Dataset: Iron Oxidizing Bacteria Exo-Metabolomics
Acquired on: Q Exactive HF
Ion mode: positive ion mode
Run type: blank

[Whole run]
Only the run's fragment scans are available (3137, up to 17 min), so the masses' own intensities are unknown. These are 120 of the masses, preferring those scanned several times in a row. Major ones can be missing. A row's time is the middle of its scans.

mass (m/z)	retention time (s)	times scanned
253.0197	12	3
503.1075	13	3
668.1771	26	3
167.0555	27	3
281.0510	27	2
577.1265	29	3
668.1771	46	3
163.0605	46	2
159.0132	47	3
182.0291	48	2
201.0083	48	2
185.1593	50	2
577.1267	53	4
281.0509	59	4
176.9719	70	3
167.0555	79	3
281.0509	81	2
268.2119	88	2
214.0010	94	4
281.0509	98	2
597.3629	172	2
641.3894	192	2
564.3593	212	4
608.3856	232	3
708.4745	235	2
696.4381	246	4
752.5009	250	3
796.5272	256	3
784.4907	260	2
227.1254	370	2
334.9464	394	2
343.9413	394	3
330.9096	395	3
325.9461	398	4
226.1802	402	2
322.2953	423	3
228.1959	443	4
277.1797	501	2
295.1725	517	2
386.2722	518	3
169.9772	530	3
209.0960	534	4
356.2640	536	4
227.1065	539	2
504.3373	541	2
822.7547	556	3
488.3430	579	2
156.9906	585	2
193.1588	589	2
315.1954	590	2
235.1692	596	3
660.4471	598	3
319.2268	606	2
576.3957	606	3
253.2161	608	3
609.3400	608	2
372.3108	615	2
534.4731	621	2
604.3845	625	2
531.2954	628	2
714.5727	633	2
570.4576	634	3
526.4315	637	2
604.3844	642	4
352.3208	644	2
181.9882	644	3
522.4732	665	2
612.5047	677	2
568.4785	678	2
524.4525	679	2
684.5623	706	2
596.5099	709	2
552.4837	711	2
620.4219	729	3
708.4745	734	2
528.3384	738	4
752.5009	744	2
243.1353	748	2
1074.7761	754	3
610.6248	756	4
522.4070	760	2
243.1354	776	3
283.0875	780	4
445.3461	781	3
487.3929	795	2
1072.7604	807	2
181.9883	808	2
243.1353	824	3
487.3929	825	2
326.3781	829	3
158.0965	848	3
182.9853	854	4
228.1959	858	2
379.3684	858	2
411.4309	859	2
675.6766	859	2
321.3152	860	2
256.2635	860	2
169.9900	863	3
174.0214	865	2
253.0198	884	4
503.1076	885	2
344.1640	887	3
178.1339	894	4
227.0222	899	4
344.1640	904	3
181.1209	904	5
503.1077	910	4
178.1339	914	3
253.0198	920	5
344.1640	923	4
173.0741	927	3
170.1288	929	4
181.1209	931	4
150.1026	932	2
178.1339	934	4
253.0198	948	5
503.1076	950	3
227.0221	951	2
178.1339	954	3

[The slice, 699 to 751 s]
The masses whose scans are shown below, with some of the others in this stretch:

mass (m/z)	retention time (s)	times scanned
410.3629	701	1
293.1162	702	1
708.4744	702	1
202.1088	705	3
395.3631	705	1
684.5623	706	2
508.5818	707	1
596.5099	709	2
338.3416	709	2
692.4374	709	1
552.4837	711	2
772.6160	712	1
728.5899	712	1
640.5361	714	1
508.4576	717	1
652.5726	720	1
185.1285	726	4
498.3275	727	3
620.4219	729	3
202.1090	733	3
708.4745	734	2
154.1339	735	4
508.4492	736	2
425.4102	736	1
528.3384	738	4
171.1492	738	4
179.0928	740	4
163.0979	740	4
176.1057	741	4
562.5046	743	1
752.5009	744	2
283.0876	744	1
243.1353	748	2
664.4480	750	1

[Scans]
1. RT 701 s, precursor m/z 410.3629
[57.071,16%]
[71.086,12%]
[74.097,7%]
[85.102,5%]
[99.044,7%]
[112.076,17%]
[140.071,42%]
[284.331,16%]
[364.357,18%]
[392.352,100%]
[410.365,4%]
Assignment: Likely formula C25H47NO3 ([M+H]+, ion C25H48NO3+).

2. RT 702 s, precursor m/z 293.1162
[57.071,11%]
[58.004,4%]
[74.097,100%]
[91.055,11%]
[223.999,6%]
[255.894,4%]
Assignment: Formula candidates: C11H21N2O5S+, score 0.31. By mass alone: 91.055 C7H7+, 74.097 C4H12N+.

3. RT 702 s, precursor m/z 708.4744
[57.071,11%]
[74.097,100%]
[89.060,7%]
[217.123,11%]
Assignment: Formula candidates: C45H62N3O4+, score 0.19. By mass alone: 89.060 C4H9O2+, 74.097 C4H12N+, 57.071 C4H9+.

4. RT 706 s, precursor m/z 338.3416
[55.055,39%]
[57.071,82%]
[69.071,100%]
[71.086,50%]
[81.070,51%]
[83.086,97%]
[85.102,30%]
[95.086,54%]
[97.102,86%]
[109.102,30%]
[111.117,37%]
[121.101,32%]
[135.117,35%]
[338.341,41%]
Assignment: Likely formula C22H43NO ([M+H]+, ion C22H44NO+). Estimated probability 0.94.
Fragment ions: 338.341 C22H44NO+ precursor | 135.117 C10H15+ | 121.101 C9H13+ | 111.117 C8H15+ | 109.102 C8H13+ | 97.102 C7H13+ | 95.086 C7H11+ | 85.102 C6H13+ | 83.086 C6H11+ | 81.070 C6H9+ | 71.086 C5H11+ | 69.071 C5H9+ | 57.071 C4H9+ | 55.055 C4H7+

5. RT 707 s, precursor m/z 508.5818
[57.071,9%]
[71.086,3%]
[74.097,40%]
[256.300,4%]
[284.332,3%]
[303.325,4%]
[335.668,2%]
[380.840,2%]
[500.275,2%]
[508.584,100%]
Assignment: Composition C35H74N+; not identified further. Estimated probability 0.98.
Fragment ions: 508.584 C35H74N+ precursor | 284.332 C19H42N+ | 256.300 C17H38N+ | 74.097 C4H12N+ | 71.086 C5H11+ | 57.071 C4H9+
Possible structures (probability): CCCCCCCCCCCCCCCCCCCCCCCCCCCCCCC[N+](C)(C)CC as [M]+ (in silico), p=9% | N,N-diethylhentriacontan-1-amine, CCCCCCCCCCCCCCCCCCCCCCCCCCCCCCCN(CC)CC as [M+H]+, p=4% | other, p=87%

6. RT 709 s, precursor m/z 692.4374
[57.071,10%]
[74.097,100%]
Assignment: Formula candidates: C38H62NO10+, score 0.56. If C38H62NO10+: fragments: 74.097 C4H12N+, 57.071 C4H9+.

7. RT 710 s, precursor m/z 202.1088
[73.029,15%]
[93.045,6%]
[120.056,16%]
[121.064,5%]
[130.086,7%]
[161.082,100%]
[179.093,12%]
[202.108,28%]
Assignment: Composition C10H12N5+; not identified further. A better scan would help confirm this. Estimated probability 0.97.
Fragment ions: 202.108 C10H12N5+ precursor | 161.082 C8H9N4+ (loss of C2H3N) | 120.056 C6H6N3+ (loss of C4H6N2) | 93.045 C5H5N2+

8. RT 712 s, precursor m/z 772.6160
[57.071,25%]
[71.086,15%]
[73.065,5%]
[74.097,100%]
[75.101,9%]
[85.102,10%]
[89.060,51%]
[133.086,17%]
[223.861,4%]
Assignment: Composition C40H86NO12+; not identified further. A better scan would help confirm this. Estimated probability 0.91.
Fragment ions: 133.086 C6H13O3+ | 89.060 C4H9O2+ | 85.102 C6H13+ | 73.065 C4H9O+ | 71.086 C5H11+ | 57.071 C4H9+

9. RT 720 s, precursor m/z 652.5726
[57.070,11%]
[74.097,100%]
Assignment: By mass alone: 74.097 C4H12N+, 57.070 C4H9+.

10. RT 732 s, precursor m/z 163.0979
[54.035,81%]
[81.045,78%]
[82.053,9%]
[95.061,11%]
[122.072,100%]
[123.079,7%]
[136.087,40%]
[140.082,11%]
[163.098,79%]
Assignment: Composition C8H11N4+; not identified further. Estimated probability 1.00.
Fragment ions: 163.098 C8H11N4+ precursor | 136.087 C7H10N3+ (loss of HCN) | 122.072 C6H8N3+ (loss of C2H3N) | 95.061 C5H7N2+ (loss of C3H4N2) | 81.045 C4H5N2+ (loss of C4H6N2) | 54.035 C3H4N+

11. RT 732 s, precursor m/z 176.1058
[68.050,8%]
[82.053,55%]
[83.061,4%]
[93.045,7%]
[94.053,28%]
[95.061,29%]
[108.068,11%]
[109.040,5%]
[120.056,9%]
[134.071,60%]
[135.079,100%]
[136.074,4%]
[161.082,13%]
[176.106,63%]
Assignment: By mass alone: 161.082 C8H9N4+, 134.071 C7H8N3+, 120.056 C6H6N3+, 68.050 C4H6N+.

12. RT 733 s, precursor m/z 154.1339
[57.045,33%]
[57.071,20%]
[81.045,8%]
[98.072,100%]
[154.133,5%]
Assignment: Likely formula C8H15N3 ([M+H]+, ion C8H16N3+). Estimated probability 0.95.
Fragment ions: 154.133 C8H16N3+ precursor | 98.072 C4H8N3+ (loss of C4H8) | 81.045 C4H5N2+ (loss of C4H11N) | 57.071 C4H9+ (loss of C4H7N3) | 57.045 C2H5N2+ (loss of C6H11N)

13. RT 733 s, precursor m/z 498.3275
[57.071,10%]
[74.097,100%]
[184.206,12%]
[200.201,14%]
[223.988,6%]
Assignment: Formula candidates: C23H48NO10+, score 0.57. If C23H48NO10+: fragments: 200.201 C12H26NO+, 57.071 C4H9+.

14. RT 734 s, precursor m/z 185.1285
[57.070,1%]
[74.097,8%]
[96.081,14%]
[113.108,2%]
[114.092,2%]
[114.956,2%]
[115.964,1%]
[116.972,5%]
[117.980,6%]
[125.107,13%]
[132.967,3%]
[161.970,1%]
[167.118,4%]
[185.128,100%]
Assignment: Likely formula C9H16N2O2 ([M+H]+, ion C9H17N2O2+). Estimated probability 0.86.
Fragment ions: 185.128 C9H17N2O2+ precursor | 167.118 C9H15N2O+ (loss of H2O) | 125.107 C7H13N2+ (loss of C2H4O2) | 114.092 C6H12NO+ (loss of C3H5NO) | 113.108 C6H13N2+ (loss of C3H4O2) | 96.081 C6H10N+ (loss of C3H7NO2) | 74.097 C4H12N+ | 57.070 C4H9+
Possible structures for C9H16N2O2 [M+H]+ (probability): 3-(3,4,5,6-tetrahydro-2H-azepin-7-ylamino)propanoic acid, O=C(O)CCNC1=NCCCCC1, p=49% | other, p=51%

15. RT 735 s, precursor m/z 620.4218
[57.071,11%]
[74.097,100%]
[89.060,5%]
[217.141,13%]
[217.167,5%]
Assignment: By mass alone: 74.097 C4H12N+, 57.071 C4H9+.

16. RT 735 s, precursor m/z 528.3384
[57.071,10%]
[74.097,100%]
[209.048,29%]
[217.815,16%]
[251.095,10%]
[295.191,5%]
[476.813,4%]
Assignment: Formula candidates: C24H50NO11+, score 0.48. By mass alone: 74.097 C4H12N+, 57.071 C4H9+.

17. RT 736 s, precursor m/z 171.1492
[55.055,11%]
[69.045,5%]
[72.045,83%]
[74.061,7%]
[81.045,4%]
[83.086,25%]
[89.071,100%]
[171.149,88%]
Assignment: Likely formula C9H18N2O ([M+H]+, ion C9H19N2O+). Estimated probability 0.90.
Fragment ions: 171.149 C9H19N2O+ precursor | 89.071 C3H9N2O+ (loss of C6H10) | 83.086 C6H11+ (loss of C3H8N2O) | 81.045 C4H5N2+ | 74.061 C3H8NO+ (loss of C6H11N) | 72.045 C3H6NO+ (loss of C6H13N) | 69.045 C3H5N2+ | 55.055 C4H7+
Possible structures for C9H18N2O [M+H]+ (probability): 3-Cyclohexyl-1,1-dimethylurea, CN(C)C(=O)NC1CCCCC1, p=14% | other, p=86%

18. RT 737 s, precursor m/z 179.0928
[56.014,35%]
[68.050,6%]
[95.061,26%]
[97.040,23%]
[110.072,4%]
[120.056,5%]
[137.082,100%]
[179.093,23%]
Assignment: Ion formula probably C8H11N4O+. Estimated probability 0.80.
Fragment ions: 179.093 C8H11N4O+ precursor | 137.082 C6H9N4+ (loss of C2H2O) | 120.056 C6H6N3+ (loss of C2H5NO) | 110.072 C5H8N3+ (loss of C3H3NO) | 97.040 C4H5N2O+ (loss of C4H6N2) | 95.061 C5H7N2+ (loss of C3H4N2O) | 68.050 C4H6N+ | 56.014 C2H2NO+

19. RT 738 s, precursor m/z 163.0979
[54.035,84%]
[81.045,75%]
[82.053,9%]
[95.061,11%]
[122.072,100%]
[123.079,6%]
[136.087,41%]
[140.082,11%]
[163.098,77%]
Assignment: Composition C8H11N4+; not identified further. Estimated probability 1.00.
Fragment ions: 163.098 C8H11N4+ precursor | 136.087 C7H10N3+ (loss of HCN) | 122.072 C6H8N3+ (loss of C2H3N) | 95.061 C5H7N2+ (loss of C3H4N2) | 81.045 C4H5N2+ (loss of C4H6N2) | 54.035 C3H4N+

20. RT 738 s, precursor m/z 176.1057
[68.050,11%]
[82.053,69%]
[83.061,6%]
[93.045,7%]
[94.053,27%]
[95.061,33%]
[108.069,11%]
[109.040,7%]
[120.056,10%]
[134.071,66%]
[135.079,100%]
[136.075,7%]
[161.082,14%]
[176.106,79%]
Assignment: By mass alone: 134.071 C7H8N3+, 120.056 C6H6N3+, 68.050 C4H6N+.

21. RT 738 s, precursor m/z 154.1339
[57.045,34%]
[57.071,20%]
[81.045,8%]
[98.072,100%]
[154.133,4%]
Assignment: Likely formula C8H15N3 ([M+H]+, ion C8H16N3+). Estimated probability 0.95.
Fragment ions: 154.133 C8H16N3+ precursor | 98.072 C4H8N3+ (loss of C4H8) | 81.045 C4H5N2+ (loss of C4H11N) | 57.071 C4H9+ (loss of C4H7N3) | 57.045 C2H5N2+ (loss of C6H11N)

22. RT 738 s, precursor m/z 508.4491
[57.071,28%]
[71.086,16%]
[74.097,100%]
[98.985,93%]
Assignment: By mass alone: 74.097 C4H12N+, 71.086 C5H11+, 57.071 C4H9+.

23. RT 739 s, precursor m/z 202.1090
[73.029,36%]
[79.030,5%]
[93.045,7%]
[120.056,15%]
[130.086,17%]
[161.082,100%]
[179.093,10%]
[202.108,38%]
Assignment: Composition C10H12N5+; not identified further. A better scan would help confirm this. Estimated probability 0.98.
Fragment ions: 202.108 C10H12N5+ precursor | 161.082 C8H9N4+ (loss of C2H3N) | 120.056 C6H6N3+ (loss of C4H6N2) | 93.045 C5H5N2+ | 79.030 C4H3N2+

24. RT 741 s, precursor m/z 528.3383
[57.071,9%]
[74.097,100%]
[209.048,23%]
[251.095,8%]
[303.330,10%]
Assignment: Formula candidates: C24H50NO11+, score 0.62. By mass alone: 74.097 C4H12N+, 57.071 C4H9+.

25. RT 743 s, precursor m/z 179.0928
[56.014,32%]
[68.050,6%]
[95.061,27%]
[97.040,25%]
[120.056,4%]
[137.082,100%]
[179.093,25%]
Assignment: Ion formula probably C8H11N4O+. Estimated probability 0.80.
Fragment ions: 179.093 C8H11N4O+ precursor | 137.082 C6H9N4+ (loss of C2H2O) | 120.056 C6H6N3+ (loss of C2H5NO) | 97.040 C4H5N2O+ (loss of C4H6N2) | 95.061 C5H7N2+ (loss of C3H4N2O) | 68.050 C4H6N+ | 56.014 C2H2NO+

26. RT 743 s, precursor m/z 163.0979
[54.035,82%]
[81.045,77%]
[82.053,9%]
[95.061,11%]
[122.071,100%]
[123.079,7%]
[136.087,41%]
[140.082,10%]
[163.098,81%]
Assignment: Composition C8H11N4+; not identified further. Estimated probability 1.00.
Fragment ions: 163.098 C8H11N4+ precursor | 136.087 C7H10N3+ (loss of HCN) | 122.071 C6H8N3+ (loss of C2H3N) | 95.061 C5H7N2+ (loss of C3H4N2) | 81.045 C4H5N2+ (loss of C4H6N2) | 54.035 C3H4N+

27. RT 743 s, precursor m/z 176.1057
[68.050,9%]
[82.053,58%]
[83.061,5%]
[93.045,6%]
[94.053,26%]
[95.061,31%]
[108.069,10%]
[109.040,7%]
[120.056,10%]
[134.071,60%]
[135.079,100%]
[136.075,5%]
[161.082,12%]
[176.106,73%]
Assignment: By mass alone: 161.082 C8H9N4+, 134.071 C7H8N3+, 120.056 C6H6N3+, 68.050 C4H6N+.

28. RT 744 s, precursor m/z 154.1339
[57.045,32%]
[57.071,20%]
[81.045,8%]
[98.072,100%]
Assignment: Likely formula C8H15N3 ([M+H]+, ion C8H16N3+). Estimated probability 0.95.
Fragment ions: 98.072 C4H8N3+ (loss of C4H8) | 81.045 C4H5N2+ (loss of C4H11N) | 57.071 C4H9+ (loss of C4H7N3) | 57.045 C2H5N2+ (loss of C6H11N)

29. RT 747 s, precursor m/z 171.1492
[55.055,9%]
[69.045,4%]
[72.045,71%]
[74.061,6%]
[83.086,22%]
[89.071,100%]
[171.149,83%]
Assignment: Likely formula C9H18N2O ([M+H]+, ion C9H19N2O+). Estimated probability 0.90.
Fragment ions: 171.149 C9H19N2O+ precursor | 89.071 C3H9N2O+ (loss of C6H10) | 83.086 C6H11+ (loss of C3H8N2O) | 74.061 C3H8NO+ (loss of C6H11N) | 72.045 C3H6NO+ (loss of C6H13N) | 69.045 C3H5N2+ | 55.055 C4H7+
Possible structures for C9H18N2O [M+H]+ (probability): 3-Cyclohexyl-1,1-dimethylurea, CN(C)C(=O)NC1CCCCC1, p=14% | other, p=86%

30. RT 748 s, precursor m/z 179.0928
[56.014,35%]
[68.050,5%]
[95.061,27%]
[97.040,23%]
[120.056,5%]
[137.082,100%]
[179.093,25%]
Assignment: Ion formula probably C8H11N4O+. Estimated probability 0.80.
Fragment ions: 179.093 C8H11N4O+ precursor | 137.082 C6H9N4+ (loss of C2H2O) | 120.056 C6H6N3+ (loss of C2H5NO) | 97.040 C4H5N2O+ (loss of C4H6N2) | 95.061 C5H7N2+ (loss of C3H4N2O) | 68.050 C4H6N+ | 56.014 C2H2NO+

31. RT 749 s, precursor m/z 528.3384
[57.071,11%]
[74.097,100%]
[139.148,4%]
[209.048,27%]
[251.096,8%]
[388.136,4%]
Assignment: Formula candidates: C24H50NO11+, score 0.56. If C24H50NO11+: assigned product ions: 139.148 C10H19+, 57.071 C4H9+.

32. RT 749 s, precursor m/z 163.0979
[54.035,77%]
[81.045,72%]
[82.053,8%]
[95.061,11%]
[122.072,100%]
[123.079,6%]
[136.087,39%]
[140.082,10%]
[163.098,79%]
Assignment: Composition C8H11N4+; not identified further. Estimated probability 1.00.
Fragment ions: 163.098 C8H11N4+ precursor | 136.087 C7H10N3+ (loss of HCN) | 122.072 C6H8N3+ (loss of C2H3N) | 95.061 C5H7N2+ (loss of C3H4N2) | 81.045 C4H5N2+ (loss of C4H6N2) | 54.035 C3H4N+

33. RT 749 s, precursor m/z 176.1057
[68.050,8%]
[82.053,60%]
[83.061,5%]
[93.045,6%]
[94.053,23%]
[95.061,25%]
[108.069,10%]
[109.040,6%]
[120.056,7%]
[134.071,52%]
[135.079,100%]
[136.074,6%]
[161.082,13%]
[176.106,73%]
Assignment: By mass alone: 161.082 C8H9N4+, 134.071 C7H8N3+, 120.056 C6H6N3+, 68.050 C4H6N+.

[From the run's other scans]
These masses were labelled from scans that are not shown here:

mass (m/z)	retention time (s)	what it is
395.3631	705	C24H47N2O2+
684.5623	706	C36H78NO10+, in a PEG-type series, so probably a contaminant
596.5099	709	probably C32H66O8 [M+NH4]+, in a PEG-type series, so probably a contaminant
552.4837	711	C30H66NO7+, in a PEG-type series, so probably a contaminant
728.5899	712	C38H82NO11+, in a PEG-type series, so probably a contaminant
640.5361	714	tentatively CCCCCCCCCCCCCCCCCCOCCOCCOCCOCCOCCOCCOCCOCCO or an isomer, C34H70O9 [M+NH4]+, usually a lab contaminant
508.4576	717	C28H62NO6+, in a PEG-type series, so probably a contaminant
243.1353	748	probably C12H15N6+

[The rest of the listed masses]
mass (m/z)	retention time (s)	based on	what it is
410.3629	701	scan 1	probably C25H47NO3 [M+H]+
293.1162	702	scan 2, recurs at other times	not assigned (perhaps background, or a peak's tail)
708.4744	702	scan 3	not assigned
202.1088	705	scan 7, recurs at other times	probably C10H12N5+ (perhaps background, or a peak's tail)
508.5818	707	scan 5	C35H74N+
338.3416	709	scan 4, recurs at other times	probably C22H43NO [M+H]+ (perhaps background, or a peak's tail)
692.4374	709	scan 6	not assigned
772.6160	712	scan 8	probably C40H86NO12+, in a PEG-type series, so probably a contaminant
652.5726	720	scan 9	not assigned
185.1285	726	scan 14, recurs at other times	probably C9H16N2O2 [M+H]+ (perhaps background, or a peak's tail)
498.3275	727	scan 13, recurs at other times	not assigned (perhaps background, or a peak's tail)
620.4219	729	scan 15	not assigned
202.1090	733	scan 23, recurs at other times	probably C10H12N5+ (perhaps background, or a peak's tail)
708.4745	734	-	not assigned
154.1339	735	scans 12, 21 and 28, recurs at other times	probably C8H15N3 [M+H]+ (perhaps background, or a peak's tail)
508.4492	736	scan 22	not assigned
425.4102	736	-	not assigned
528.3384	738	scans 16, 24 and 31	not assigned
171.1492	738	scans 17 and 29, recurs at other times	probably C9H18N2O [M+H]+ (perhaps background, or a peak's tail)
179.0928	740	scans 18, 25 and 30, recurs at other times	tentatively C8H11N4O+ (perhaps background, or a peak's tail)
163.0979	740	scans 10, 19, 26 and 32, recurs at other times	C8H11N4+ (perhaps background, or a peak's tail)
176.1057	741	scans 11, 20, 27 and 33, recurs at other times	not assigned (perhaps background, or a peak's tail)
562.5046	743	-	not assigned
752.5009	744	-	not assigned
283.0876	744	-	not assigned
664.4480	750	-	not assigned